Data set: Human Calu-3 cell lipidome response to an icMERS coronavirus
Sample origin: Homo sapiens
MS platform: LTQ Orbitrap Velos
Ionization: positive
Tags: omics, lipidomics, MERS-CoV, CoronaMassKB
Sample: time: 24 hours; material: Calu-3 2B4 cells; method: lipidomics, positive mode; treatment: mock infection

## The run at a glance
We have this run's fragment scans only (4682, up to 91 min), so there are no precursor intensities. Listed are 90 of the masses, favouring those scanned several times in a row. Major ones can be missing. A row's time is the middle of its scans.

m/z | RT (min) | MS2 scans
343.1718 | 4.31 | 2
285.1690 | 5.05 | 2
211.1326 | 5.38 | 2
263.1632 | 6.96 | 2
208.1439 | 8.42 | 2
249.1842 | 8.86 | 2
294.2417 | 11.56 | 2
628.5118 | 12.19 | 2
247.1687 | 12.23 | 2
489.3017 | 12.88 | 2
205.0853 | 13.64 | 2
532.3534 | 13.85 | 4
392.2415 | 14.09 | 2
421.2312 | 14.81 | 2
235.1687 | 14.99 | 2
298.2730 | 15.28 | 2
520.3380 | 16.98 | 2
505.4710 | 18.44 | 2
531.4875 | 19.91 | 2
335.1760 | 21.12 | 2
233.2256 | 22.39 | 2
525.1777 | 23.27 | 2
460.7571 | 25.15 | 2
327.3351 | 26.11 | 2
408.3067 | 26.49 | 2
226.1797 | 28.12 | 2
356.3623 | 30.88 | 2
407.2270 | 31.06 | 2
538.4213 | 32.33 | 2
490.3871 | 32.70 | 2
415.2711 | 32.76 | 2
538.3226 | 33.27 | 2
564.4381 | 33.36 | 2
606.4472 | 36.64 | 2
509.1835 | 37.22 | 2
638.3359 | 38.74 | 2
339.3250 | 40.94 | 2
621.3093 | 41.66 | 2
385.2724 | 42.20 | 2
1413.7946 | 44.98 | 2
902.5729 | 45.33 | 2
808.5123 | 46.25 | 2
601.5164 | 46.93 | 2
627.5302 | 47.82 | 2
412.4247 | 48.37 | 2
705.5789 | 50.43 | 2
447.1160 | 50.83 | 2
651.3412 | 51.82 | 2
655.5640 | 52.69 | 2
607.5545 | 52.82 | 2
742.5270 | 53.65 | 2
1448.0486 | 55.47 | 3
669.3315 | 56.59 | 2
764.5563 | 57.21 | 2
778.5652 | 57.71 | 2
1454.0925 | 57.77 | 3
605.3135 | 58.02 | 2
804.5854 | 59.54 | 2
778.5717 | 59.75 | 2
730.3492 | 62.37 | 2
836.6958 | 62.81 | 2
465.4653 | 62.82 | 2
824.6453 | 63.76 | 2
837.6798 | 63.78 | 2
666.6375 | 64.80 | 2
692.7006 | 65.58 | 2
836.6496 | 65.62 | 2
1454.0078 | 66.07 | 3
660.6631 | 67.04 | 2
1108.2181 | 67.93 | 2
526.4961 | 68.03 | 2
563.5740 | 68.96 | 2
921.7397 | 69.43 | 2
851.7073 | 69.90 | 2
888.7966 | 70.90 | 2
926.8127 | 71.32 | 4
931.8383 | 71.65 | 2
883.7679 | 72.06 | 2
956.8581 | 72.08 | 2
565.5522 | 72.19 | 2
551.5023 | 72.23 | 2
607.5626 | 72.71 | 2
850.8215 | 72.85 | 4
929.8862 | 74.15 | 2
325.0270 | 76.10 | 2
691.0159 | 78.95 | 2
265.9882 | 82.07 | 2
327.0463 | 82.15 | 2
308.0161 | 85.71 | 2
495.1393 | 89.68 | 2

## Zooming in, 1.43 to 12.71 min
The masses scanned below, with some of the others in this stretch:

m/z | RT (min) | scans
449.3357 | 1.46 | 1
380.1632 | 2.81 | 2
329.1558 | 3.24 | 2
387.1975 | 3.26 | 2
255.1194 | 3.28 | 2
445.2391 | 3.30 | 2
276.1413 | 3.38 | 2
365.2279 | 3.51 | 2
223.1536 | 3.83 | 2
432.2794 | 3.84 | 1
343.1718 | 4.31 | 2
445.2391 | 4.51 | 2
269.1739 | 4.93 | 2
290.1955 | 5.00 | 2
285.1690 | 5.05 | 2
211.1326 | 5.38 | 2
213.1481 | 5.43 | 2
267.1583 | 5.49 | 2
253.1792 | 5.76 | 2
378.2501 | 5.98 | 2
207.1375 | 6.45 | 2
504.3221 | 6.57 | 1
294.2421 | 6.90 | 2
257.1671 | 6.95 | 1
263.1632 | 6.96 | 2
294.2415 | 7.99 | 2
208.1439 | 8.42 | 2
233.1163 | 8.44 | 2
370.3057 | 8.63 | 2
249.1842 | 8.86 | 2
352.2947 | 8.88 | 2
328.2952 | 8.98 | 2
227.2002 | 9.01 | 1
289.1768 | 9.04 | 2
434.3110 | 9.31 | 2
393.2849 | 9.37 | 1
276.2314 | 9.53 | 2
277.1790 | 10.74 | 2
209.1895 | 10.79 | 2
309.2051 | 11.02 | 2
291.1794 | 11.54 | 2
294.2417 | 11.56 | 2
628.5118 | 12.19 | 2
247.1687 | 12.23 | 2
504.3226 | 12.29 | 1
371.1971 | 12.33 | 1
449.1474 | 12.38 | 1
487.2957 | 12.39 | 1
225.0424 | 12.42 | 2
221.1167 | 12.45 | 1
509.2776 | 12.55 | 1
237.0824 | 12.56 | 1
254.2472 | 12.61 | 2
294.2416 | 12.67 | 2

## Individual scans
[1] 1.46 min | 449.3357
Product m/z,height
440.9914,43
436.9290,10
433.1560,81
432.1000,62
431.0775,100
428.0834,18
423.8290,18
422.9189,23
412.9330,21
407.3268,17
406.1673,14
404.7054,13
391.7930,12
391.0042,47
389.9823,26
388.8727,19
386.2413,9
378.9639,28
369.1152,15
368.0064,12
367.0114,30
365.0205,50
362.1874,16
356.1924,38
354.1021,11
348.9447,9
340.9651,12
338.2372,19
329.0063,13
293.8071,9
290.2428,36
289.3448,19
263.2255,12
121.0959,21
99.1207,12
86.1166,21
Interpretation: Precursor loses C2H2O to 407.3268. Formula: undetermined. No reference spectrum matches.

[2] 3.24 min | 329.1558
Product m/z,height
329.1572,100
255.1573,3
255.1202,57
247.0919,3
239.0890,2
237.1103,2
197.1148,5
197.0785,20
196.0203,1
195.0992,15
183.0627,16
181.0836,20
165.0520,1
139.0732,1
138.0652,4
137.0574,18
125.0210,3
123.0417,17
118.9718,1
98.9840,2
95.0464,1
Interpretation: Tentative formulas, best first: C14H26NaO7+ 0.18. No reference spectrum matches.

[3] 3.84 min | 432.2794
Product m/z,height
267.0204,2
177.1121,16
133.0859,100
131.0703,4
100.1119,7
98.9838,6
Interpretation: Nonaethylene glycol, OCCOCCOCCOCCOCCOCCOCCOCCOCCO or a close isomer (C18H38O10, [M+NH4]+). (p = 0.93). Class: Organooxygen compounds.
Annotated peaks: 177.1121 = C8H17O4+; 133.0859 = C6H13O3+
Candidates for C18H38O10 [M+NH4]+, with the chance of each: 0.44 Nonaethylene glycol, OCCOCCOCCOCCOCCOCCOCCOCCOCCO; 0.56 not listed

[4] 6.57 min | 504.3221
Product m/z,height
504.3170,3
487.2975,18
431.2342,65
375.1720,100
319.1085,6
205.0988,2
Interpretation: Tentative composition C29H47NO4P+. (p = 0.59).
Annotated peaks: 487.2975 = C29H44O4P+ (loss of NH3); 431.2342 = C25H36O4P+ (loss of C4H11N); 375.1720 = C21H28O4P+ (loss of C8H19N); 319.1085 = C17H20O4P+ (loss of C12H27N)

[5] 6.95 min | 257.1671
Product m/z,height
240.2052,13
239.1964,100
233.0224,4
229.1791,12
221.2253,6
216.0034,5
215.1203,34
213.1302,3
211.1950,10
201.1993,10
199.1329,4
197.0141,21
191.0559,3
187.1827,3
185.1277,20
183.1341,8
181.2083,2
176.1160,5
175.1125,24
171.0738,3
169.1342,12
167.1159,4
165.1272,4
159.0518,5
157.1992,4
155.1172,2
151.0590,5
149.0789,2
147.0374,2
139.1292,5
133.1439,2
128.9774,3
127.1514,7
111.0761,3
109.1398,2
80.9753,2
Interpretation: Precursor loses C3H6 to 215.1203. By mass alone: 169.1342 C9H17N2O+. Formula: undetermined. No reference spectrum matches.

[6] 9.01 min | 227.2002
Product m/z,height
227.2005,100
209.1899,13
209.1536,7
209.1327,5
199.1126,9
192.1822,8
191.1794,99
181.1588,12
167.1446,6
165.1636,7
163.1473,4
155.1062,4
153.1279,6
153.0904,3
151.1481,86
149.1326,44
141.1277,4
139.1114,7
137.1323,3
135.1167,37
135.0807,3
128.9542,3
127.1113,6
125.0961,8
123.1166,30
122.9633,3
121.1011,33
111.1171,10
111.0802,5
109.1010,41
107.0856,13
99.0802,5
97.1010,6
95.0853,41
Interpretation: The ion is C14H27O2+. (p = 1.00).
Annotated peaks: 227.2005 = C14H27O2+ (precursor); 209.1899 = C14H25O+ (loss of H2O); 191.1794 = C14H23+ (loss of 2 H2O); 181.1588 = C12H21O+ (loss of C2H6O); 165.1636 = C12H21+ (loss of C2H6O2); 163.1473 = C12H19+; 155.1062 = C9H15O2+ (loss of C5H12); 153.1279 = C10H17O+ (loss of C4H10O); 151.1481 = C11H19+ (loss of C3H8O2); 149.1326 = C11H17+; 141.1277 = C9H17O+ (loss of C5H10O); 139.1114 = C9H15O+ (loss of C5H12O); 127.1113 = C8H15O+ (loss of C6H12O); 125.0961 = C8H13O+ (loss of C6H14O); 123.1166 = C9H15+ (loss of C5H12O2); 121.1011 = C9H13+; 111.1171 = C8H15+ (loss of C6H12O2); 111.0802 = C7H11O+ (loss of C7H16O); 109.1010 = C8H13+ (loss of C6H14O2); 107.0856 = C8H11+; 99.0802 = C6H11O+ (loss of C8H16O); 97.1010 = C7H13+ (loss of C7H14O2); 95.0853 = C7H11+ (loss of C7H16O2)

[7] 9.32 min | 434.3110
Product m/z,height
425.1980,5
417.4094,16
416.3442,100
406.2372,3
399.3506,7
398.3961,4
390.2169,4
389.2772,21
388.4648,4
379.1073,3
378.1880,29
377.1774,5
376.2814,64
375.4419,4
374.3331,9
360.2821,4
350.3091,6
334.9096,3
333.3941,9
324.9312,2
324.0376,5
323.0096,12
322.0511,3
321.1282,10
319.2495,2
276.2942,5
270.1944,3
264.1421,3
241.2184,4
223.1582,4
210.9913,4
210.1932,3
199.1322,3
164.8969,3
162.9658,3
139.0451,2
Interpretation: The ion is C23H40N5O3+. Another ion of the same compound would help confirm this.

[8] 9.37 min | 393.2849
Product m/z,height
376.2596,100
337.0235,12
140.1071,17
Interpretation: The ion is C21H37N4O3+. (p = 0.99).
Annotated peaks: 376.2596 = C21H34N3O3+ (loss of NH3); 140.1071 = C8H14NO+

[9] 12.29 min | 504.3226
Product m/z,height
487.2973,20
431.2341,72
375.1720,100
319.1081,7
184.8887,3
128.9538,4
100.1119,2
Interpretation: Tentative composition C29H47NO4P+. (p = 0.59).
Annotated peaks: 487.2973 = C29H44O4P+ (loss of NH3); 431.2341 = C25H36O4P+ (loss of C4H11N); 375.1720 = C21H28O4P+ (loss of C8H19N)
Candidates for C29H43O4P [M+NH4]+, with the chance of each: 0.47 CC(C)(C)c1cc2c(c(C(C)(C)C)c1)OP(=O)(O)Oc1c(cc(C(C)(C)C)cc1C(C)(C)C)C2; 0.53 not listed

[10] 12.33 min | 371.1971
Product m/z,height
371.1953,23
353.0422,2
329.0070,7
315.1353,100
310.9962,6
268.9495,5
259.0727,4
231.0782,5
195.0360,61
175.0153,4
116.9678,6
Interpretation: Precursor loses C4H8 to 315.1353. Tentative formulas, best first: C19H32O5P+ 0.31. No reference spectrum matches.

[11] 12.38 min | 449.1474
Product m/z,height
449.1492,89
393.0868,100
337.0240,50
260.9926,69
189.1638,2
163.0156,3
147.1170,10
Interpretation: Precursor loses C4H8 to 393.0868. Tentative formulas, best first: C20H25N4O6S+ 0.68. Top candidate: [M+H]+ of C20H24N4O6S. Under C20H25N4O6S+: fragments: 393.0868 C16H17N4O6S+, 337.0240 C12H9N4O6S+, 260.9926 C6H5N4O6S+, 147.1170 C11H15+. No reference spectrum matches.

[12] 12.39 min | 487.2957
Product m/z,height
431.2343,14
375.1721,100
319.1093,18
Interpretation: [M+H]+ of C29H43O4P; best candidate, uncertain: CC(C)(C)c1cc2c(c(C(C)(C)C)c1)OP(=O)(O)Oc1c(cc(C(C)(C)C)cc1C(C)(C)C)C2. (p = 0.54).
Annotated peaks: 431.2343 = C25H36O4P+ (loss of C4H8); 375.1721 = C21H28O4P+ (loss of C8H16); 319.1093 = C17H20O4P+ (loss of C12H24)
Candidates for C29H43O4P [M+H]+, with the chance of each: 0.54 CC(C)(C)c1cc2c(c(C(C)(C)C)c1)OP(=O)(O)Oc1c(cc(C(C)(C)C)cc1C(C)(C)C)C2; 0.04 CC(C)(C)c1ccc2c(C(C)(C)C)c1Cc1c(C(C)(C)C)ccc(c1C(C)(C)C)OP(=O)(O)O2; 0.04 COP1(=O)Oc2c(cc(C(C)(C)C)cc2C(C)(C)C)-c2cc(C(C)(C)C)cc(C(C)(C)C)c2O1; 0.04 CC(C)(C)c1cc2c(c(C(C)(C)C)c1)Cc1c(cc(C(C)(C)C)cc1C(C)(C)C)OP(=O)(O)O2; 0.34 not listed

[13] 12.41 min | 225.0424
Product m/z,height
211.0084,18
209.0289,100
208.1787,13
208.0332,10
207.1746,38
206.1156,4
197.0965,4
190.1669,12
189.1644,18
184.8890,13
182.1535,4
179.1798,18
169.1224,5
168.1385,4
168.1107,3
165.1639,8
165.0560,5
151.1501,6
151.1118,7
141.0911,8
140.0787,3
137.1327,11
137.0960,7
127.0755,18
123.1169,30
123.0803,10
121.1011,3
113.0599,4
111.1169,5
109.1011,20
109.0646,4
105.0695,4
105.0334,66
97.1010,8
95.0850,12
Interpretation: By mass alone: 127.0755 C7H11O2+. Formula: undetermined. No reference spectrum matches.

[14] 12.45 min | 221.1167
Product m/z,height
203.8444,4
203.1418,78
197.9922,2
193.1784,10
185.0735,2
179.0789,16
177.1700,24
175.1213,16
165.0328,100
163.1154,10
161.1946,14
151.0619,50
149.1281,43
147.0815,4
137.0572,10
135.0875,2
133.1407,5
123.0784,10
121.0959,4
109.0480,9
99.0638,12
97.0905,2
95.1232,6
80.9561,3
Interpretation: The ion is C13H17O3+. This scan alone may not settle the call. Much of the strong signal is not assigned to this ion.

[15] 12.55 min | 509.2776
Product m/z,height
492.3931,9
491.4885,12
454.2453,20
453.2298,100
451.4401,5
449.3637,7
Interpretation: The ion is C29H43NaO4P+. Another ion of the same compound would help confirm this.

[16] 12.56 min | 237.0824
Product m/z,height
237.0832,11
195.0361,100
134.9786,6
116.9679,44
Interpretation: Reads as inorganic or metal-containing ion. (p = 0.93)

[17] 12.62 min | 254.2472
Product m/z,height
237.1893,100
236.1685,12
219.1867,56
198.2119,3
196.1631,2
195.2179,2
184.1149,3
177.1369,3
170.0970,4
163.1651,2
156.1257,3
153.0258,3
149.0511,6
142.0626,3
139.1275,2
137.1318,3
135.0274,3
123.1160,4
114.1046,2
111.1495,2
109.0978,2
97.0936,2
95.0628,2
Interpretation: The ion is C16H32NO+. This scan alone may not settle the call. Much of the strong signal is not assigned to this ion.

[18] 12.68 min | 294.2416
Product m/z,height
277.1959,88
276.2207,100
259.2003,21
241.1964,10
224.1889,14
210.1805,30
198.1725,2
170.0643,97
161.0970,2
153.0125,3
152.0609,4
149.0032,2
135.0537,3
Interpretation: The ion is C18H32NO2+. This scan alone may not settle the call. Much of the strong signal is not assigned to this ion.

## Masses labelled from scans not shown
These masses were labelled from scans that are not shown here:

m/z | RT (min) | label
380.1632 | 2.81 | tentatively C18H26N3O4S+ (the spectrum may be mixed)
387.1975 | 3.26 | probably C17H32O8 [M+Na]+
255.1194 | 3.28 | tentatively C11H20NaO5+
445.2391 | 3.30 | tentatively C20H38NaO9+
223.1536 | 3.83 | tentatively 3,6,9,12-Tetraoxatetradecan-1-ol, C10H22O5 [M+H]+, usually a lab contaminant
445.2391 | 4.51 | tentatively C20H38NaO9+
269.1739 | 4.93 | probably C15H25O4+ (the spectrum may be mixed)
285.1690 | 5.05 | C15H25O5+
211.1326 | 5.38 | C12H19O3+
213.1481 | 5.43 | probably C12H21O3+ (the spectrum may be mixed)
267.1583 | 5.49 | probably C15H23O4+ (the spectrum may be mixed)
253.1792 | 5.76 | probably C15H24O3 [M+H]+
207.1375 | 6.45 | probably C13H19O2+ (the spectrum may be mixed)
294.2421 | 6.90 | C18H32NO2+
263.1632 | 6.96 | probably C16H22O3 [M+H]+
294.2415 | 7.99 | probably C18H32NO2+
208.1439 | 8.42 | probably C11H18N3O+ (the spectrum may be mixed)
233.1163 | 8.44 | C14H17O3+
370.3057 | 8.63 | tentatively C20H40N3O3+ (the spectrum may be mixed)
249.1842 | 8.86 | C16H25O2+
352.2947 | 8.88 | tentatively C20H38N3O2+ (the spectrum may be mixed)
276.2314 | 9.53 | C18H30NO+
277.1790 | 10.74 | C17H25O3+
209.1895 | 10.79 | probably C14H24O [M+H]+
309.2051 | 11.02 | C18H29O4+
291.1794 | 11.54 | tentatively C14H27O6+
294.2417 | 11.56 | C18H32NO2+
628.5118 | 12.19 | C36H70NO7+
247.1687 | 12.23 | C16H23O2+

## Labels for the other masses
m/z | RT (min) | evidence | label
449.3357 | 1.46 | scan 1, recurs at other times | unlabelled (perhaps background, or a peak's tail)
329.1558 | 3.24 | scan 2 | unlabelled
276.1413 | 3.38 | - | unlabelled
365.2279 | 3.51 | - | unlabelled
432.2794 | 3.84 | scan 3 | Nonaethylene glycol or an isomer, C18H38O10 [M+NH4]+, usually a lab contaminant
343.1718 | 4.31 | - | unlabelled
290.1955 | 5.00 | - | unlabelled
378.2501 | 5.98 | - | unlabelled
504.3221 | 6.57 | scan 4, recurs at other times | tentatively C29H47NO4P+ (perhaps background, or a peak's tail)
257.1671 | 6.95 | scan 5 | unlabelled
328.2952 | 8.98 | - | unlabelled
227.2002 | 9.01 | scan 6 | C14H27O2+
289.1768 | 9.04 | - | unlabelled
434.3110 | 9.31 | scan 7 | probably C23H40N5O3+
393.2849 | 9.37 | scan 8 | C21H37N4O3+
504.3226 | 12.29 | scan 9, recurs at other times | tentatively C29H47NO4P+ (perhaps background, or a peak's tail)
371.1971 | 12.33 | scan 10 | unlabelled
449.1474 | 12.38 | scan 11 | unlabelled
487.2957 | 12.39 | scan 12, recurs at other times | tentatively CC(C)(C)c1cc2c(c(C(C)(C)C)c1)OP(=O)(O)Oc1c(cc(C(C)(C)C)cc1C(C)(C)C)C2, C29H43O4P [M+H]+, usually a lab contaminant (perhaps background, or a peak's tail)
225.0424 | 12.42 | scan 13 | unlabelled
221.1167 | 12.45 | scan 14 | probably C13H17O3+ (the spectrum may be mixed)
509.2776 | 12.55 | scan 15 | probably C29H43NaO4P+
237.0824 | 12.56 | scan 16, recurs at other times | probably an inorganic or metal-containing ion (perhaps background, or a peak's tail)
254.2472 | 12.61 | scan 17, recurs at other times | probably C16H32NO+ (the spectrum may be mixed) (perhaps background, or a peak's tail)
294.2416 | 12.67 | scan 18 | probably C18H32NO2+ (the spectrum may be mixed)